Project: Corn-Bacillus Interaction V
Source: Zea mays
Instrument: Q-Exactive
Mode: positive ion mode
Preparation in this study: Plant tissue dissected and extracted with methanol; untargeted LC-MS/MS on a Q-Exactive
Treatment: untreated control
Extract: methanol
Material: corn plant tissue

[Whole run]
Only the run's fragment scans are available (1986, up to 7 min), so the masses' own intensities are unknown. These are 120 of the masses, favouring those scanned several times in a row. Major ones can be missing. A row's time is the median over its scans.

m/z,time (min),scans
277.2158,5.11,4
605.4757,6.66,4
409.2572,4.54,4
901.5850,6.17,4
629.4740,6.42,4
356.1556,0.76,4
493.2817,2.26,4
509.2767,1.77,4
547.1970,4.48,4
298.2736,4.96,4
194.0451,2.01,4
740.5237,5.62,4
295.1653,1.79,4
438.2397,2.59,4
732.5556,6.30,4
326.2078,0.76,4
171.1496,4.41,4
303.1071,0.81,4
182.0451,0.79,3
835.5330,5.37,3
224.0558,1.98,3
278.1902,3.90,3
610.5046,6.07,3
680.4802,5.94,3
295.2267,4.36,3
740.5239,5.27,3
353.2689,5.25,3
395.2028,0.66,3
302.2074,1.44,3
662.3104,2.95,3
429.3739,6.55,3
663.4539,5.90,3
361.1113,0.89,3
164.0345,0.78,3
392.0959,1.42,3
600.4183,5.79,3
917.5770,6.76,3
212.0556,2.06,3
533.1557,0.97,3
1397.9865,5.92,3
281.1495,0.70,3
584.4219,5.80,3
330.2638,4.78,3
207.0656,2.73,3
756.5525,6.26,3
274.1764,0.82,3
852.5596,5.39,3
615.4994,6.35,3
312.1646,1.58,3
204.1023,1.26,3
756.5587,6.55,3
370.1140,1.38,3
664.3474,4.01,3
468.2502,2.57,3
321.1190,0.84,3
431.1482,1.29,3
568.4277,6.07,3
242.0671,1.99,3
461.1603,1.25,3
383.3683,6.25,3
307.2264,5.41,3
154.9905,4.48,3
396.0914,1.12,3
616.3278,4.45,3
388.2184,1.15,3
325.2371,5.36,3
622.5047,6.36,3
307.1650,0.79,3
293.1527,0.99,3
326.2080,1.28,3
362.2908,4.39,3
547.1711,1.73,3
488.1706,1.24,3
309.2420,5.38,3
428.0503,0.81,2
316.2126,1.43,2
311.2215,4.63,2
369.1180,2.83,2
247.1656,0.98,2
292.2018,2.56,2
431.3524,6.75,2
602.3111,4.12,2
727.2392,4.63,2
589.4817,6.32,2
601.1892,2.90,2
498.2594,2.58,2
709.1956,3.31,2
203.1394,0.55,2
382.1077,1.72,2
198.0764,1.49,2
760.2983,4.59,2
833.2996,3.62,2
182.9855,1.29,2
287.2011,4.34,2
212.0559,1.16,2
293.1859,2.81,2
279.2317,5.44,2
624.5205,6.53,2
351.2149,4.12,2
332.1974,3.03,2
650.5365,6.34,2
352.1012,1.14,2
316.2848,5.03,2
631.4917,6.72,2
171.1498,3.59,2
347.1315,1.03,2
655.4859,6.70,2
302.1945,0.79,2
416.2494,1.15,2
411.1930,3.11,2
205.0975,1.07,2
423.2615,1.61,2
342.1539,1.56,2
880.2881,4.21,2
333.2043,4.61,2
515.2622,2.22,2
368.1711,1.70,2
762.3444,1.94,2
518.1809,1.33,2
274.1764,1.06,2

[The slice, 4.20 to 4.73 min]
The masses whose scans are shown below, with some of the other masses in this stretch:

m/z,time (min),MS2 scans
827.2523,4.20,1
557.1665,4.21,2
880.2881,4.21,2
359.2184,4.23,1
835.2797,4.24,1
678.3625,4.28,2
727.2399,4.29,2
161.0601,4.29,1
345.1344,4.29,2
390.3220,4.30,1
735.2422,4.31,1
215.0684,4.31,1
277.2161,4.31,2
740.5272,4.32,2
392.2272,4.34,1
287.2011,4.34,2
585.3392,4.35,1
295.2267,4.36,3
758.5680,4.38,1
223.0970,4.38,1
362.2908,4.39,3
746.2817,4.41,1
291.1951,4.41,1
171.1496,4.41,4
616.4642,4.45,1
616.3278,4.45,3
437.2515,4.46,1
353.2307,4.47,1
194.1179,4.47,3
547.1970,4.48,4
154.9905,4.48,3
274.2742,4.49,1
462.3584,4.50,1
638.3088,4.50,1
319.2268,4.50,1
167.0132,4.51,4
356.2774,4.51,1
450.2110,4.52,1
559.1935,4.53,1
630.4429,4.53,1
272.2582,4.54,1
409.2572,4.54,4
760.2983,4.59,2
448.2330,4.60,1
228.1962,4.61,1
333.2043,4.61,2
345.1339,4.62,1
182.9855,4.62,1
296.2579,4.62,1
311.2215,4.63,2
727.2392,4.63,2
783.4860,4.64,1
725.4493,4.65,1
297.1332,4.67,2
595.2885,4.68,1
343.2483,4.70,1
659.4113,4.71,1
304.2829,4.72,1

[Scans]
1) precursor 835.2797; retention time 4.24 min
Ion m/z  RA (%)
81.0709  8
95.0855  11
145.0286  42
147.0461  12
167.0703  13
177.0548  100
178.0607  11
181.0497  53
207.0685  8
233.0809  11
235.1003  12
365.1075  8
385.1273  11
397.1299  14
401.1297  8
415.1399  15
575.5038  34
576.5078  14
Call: C43H47O17+; most likely C43H46O17 as [M+H]+. No structure assigned. (p = 0.81).
Annotated peaks: m/z 81.0709 C6H9+; m/z 95.0855 C7H11+; m/z 145.0286 C9H5O2+; m/z 167.0703 C9H11O3+; m/z 177.0548 C10H9O3+; m/z 181.0497 C9H9O4+; m/z 233.0809 C13H13O4+; m/z 365.1075 C14H21O11+; m/z 385.1273 C21H21O7+; m/z 397.1299 C22H21O7+; m/z 401.1297 C14H25O13+; m/z 415.1399 C22H23O8+

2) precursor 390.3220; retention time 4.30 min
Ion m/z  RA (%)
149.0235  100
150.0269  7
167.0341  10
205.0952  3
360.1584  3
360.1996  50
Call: Tentative composition C21H44NO5+. The call may need more than this one scan.

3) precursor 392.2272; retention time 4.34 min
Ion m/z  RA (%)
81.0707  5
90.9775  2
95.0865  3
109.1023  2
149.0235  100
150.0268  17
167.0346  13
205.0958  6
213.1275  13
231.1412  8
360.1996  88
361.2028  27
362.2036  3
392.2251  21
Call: Precursor loses CH4O to 360.1996. Small ions: 81.0707 C6H9+. No confident formula. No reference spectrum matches.

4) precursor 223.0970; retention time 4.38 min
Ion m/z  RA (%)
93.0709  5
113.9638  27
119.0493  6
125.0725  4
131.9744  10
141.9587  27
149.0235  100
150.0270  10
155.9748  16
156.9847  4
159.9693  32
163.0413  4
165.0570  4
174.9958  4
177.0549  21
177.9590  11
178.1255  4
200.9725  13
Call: C12H14O4, seen as [M+H]+; assigned to Diethyl phthalate, CCOC(=O)c1ccccc1C(=O)OCC. Much of the strong signal is not assigned to this ion.

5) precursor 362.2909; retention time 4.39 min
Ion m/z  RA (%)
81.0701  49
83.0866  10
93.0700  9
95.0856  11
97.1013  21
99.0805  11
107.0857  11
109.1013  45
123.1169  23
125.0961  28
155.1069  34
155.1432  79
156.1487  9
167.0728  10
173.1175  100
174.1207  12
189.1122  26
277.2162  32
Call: Tentatively the lipid FA 19:1;O3 (C19H36O5, [M+NH4]+). (p = 0.68).
Annotated peaks: m/z 81.0701 C6H9+; m/z 83.0866 C6H11+; m/z 93.0700 C7H9+; m/z 95.0856 C7H11+; m/z 97.1013 C7H13+; m/z 99.0805 C6H11O+; m/z 107.0857 C8H11+; m/z 109.1013 C8H13+; m/z 123.1169 C9H15+; m/z 125.0961 C8H13O+; m/z 155.1069 C9H15O2+; m/z 155.1432 C10H19O+; m/z 173.1175 C9H17O3+; m/z 189.1122 C9H17O4+; m/z 277.2162 C18H29O2+

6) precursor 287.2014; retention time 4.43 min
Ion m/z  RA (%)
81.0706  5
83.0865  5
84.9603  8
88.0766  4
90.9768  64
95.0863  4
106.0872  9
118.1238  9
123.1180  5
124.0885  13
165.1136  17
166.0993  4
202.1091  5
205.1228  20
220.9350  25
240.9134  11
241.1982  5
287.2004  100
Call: Composition C19H27O2+; not identified further. A better scan would help confirm this.

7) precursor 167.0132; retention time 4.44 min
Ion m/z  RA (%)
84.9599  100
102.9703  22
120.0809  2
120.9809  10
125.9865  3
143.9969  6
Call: Reads as inorganic or metal-containing ion. (p = 0.80)

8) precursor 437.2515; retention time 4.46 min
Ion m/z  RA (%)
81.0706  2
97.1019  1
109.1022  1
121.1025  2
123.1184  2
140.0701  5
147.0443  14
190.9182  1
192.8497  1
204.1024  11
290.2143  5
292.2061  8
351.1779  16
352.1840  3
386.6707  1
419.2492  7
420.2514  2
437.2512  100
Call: Small ions: 109.1022 C8H13+, 97.1019 C7H13+, 81.0706 C6H9+. No confident formula. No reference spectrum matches.

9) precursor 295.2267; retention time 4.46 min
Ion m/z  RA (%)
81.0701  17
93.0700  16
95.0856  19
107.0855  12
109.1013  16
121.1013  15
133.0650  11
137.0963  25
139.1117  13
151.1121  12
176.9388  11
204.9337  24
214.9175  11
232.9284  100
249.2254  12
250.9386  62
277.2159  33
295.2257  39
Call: Tentative composition C18H31O3+.

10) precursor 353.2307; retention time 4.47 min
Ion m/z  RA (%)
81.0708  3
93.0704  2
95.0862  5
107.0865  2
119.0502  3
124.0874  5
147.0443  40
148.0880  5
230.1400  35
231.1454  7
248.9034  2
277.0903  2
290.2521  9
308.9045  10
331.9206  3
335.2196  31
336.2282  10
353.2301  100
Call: Tentative composition C18H34NaO5+.

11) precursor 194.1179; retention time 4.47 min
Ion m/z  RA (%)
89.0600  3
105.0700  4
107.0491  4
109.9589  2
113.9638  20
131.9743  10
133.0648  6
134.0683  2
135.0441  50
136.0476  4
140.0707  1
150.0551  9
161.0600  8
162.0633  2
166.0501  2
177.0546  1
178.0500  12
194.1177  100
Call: C11H16NO2+; most likely C11H15NO2 as [M+H]+. No structure assigned. (p = 0.72).
Annotated peaks: m/z 105.0700 C8H9+ (loss of C3H7NO2); m/z 107.0491 C7H7O+ (loss of C4H9NO); m/z 133.0648 C9H9O+ (loss of C2H7NO); m/z 135.0441 C8H7O2+ (loss of C3H9N); m/z 150.0551 C8H8NO2+ (loss of C3H8); m/z 194.1177 precursor

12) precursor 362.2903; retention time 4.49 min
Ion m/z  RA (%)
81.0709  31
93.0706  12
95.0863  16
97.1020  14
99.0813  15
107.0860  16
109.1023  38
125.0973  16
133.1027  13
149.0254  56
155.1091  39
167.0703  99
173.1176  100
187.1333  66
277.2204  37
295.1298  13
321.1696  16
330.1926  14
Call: Likely the lipid FA 19:1;O3 (C19H36O5, [M+NH4]+). (p = 0.74).
Annotated peaks: m/z 81.0709 C6H9+; m/z 93.0706 C7H9+; m/z 95.0863 C7H11+; m/z 97.1020 C7H13+; m/z 99.0813 C6H11O+; m/z 107.0860 C8H11+; m/z 109.1023 C8H13+; m/z 167.0703 C9H11O3+; m/z 173.1176 C9H17O3+; m/z 187.1333 C10H19O3+

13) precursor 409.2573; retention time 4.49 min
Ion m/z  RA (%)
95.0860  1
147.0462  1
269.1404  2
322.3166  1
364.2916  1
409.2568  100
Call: Tentative composition C23H37O6+. A better scan would help confirm this.

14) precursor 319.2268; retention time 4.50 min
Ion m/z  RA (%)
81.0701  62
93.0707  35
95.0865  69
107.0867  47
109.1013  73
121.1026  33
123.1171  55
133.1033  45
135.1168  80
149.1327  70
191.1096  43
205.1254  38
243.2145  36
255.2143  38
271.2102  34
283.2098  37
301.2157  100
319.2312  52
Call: Precursor loses H2O to 301.2157. Candidate ion formulas, none certain: C20H31O3+ 0.93. Assuming C20H31O3+: fragment formulas: 301.2157 C20H29O2+, 149.1327 C11H17+, 135.1168 C10H15+, 123.1171 C9H15+, 109.1013 C8H13+, 95.0865 C7H11+, 93.0707 C7H9+, 81.0701 C6H9+. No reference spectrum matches.

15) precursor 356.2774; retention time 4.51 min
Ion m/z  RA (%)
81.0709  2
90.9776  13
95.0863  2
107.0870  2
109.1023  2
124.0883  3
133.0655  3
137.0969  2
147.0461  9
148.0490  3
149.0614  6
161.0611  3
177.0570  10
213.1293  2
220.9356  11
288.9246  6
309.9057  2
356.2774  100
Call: Composition C18H39NNaO4+; not identified further. This ion alone may not settle the call.

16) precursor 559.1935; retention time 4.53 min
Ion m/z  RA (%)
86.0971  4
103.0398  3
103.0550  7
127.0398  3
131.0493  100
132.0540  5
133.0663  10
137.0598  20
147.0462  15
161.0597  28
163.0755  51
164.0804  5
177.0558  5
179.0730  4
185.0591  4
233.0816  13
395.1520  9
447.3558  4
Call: Tentative composition C32H31O9+. This ion alone may not settle the call. (p = 0.56).
Annotated peaks: m/z 103.0550 C8H7+; m/z 131.0493 C9H7O+; m/z 137.0598 C8H9O2+; m/z 161.0597 C10H9O2+; m/z 163.0755 C10H11O2+; m/z 177.0558 C10H9O3+; m/z 233.0816 C13H13O4+

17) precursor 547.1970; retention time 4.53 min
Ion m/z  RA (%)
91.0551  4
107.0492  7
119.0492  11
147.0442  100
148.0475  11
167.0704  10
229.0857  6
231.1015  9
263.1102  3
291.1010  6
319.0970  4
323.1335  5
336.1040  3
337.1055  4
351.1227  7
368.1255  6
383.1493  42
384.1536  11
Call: C31H31O9+; most likely C31H30O9 as [M+H]+. No structure assigned. (p = 0.75).
Annotated peaks: m/z 107.0492 C7H7O+; m/z 119.0492 C8H7O+; m/z 147.0442 C9H7O2+; m/z 167.0704 C9H11O3+; m/z 229.0857 C14H13O3+; m/z 231.1015 C14H15O3+; m/z 291.1010 C19H15O3+; m/z 319.0970 C20H15O4+; m/z 337.1055 C20H17O5+; m/z 351.1227 C21H19O5+; m/z 383.1493 C22H23O6+

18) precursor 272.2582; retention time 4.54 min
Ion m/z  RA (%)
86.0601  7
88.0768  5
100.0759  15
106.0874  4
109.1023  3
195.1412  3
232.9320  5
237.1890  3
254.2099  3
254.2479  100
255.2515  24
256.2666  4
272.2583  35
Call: Tentative composition C16H34NO2+. The call may need more than this one scan. (p = 0.57).
Annotated peaks: m/z 86.0601 C4H8NO+; m/z 100.0759 C5H10NO+; m/z 254.2479 C16H32NO+ (loss of H2O); m/z 272.2583 precursor

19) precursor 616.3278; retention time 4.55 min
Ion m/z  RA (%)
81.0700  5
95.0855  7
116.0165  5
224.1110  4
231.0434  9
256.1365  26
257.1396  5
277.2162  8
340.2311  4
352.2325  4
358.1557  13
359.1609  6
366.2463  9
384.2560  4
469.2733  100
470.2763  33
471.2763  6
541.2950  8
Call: Small ions: 95.0855 C7H11+, 81.0700 C6H9+. No confident formula. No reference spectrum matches.

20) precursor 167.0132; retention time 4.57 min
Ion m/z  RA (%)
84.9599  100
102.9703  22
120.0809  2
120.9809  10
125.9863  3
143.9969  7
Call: Reads as inorganic or metal-containing ion. (p = 0.80)

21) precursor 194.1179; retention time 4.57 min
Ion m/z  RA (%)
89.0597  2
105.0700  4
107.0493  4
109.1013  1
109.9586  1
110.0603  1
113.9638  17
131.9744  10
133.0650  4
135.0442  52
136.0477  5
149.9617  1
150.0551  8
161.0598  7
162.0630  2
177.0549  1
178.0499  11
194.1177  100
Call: C11H16NO2+; most likely C11H15NO2 as [M+H]+. No structure assigned. (p = 0.73).
Annotated peaks: m/z 105.0700 C8H9+ (loss of C3H7NO2); m/z 107.0493 C7H7O+ (loss of C4H9NO); m/z 133.0650 C9H9O+ (loss of C2H7NO); m/z 135.0442 C8H7O2+ (loss of C3H9N); m/z 150.0551 C8H8NO2+ (loss of C3H8); m/z 194.1177 precursor

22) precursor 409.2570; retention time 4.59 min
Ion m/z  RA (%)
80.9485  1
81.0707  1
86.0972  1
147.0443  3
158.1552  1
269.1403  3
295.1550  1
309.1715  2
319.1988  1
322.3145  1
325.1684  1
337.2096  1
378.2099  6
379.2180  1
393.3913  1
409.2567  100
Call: Small ions: 86.0972 C5H12N+, 81.0707 C6H9+. No confident formula. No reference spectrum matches.

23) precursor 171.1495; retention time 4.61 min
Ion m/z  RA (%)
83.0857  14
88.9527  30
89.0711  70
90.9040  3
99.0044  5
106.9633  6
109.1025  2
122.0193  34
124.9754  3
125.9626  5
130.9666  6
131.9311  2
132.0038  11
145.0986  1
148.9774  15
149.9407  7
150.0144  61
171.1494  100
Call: Tentative composition C9H19N2O+. The call may need more than this one scan.

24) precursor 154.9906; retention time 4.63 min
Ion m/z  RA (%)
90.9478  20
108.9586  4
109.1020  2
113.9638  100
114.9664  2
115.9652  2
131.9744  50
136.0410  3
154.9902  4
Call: Reads as inorganic or metal-containing ion. (p = 0.80)

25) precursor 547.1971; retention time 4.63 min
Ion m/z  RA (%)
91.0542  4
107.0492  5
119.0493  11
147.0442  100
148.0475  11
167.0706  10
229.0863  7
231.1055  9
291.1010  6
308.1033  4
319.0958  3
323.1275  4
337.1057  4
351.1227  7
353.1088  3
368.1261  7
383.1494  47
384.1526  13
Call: C31H31O9+; most likely C31H30O9 as [M+H]+. No structure assigned. (p = 0.74).
Annotated peaks: m/z 107.0492 C7H7O+; m/z 119.0493 C8H7O+; m/z 147.0442 C9H7O2+; m/z 167.0706 C9H11O3+; m/z 229.0863 C14H13O3+; m/z 291.1010 C19H15O3+; m/z 323.1275 C20H19O4+; m/z 351.1227 C21H19O5+; m/z 383.1494 C22H23O6+

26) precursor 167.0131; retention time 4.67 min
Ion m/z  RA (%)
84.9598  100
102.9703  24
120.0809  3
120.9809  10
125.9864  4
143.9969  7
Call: Reads as inorganic or metal-containing ion. (p = 0.80)

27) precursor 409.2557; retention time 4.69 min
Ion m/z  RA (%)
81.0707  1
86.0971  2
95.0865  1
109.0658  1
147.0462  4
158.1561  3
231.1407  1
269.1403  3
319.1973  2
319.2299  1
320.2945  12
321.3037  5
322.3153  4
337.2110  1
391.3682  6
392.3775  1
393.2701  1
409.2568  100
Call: Small ions: 109.0658 C7H9O+, 95.0865 C7H11+, 86.0971 C5H12N+, 81.0707 C6H9+. No confident formula. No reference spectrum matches.

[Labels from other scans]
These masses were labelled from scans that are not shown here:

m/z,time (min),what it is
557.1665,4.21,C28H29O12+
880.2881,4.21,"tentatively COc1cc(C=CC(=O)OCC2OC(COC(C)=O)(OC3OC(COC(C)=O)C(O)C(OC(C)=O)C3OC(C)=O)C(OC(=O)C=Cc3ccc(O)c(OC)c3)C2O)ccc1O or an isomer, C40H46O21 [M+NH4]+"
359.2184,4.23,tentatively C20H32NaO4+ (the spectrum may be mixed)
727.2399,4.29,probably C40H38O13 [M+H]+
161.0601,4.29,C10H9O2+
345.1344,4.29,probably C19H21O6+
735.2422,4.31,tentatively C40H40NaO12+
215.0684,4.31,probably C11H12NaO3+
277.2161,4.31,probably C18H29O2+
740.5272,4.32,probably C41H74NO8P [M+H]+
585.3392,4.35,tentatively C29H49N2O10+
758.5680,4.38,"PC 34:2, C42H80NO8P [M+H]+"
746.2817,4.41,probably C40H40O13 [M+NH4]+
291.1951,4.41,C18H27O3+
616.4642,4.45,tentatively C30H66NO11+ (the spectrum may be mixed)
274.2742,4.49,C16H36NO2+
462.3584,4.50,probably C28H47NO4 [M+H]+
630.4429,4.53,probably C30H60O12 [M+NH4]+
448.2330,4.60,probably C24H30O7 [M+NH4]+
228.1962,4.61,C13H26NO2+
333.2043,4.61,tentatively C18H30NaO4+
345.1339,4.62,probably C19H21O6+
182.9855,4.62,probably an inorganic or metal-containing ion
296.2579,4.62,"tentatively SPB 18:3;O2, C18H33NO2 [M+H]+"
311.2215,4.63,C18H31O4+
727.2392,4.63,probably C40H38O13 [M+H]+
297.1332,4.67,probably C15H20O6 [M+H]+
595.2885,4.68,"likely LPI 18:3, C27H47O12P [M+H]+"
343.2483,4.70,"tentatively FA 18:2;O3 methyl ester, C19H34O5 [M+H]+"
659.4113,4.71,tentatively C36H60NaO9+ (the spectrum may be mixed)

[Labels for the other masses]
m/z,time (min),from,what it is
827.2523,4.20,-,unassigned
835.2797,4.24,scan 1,probably C43H46O17 [M+H]+
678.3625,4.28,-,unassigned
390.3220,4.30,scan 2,tentatively C21H44NO5+
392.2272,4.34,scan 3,unassigned
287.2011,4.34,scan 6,probably C19H27O2+
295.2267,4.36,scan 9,tentatively C18H31O3+
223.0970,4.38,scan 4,"likely Diethyl phthalate, C12H14O4 [M+H]+ (the spectrum may be mixed), usually a lab contaminant"
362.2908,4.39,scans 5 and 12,"likely FA 19:1;O3, C19H36O5 [M+NH4]+"
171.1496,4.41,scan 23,tentatively C9H19N2O+
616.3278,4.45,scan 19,unassigned
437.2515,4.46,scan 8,unassigned
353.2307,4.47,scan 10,tentatively C18H34NaO5+
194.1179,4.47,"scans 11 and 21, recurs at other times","probably C11H15NO2 [M+H]+ (perhaps background, or a peak's tail)"
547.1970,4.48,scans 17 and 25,probably C31H30O9 [M+H]+
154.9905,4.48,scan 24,probably an inorganic or metal-containing ion
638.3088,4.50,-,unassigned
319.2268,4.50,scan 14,unassigned
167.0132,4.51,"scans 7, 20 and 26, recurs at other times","probably an inorganic or metal-containing ion (perhaps background, or a peak's tail)"
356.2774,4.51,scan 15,probably C18H39NNaO4+
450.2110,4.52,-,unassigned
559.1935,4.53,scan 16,tentatively C32H31O9+
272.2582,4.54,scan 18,tentatively C16H34NO2+
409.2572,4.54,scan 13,tentatively C23H37O6+
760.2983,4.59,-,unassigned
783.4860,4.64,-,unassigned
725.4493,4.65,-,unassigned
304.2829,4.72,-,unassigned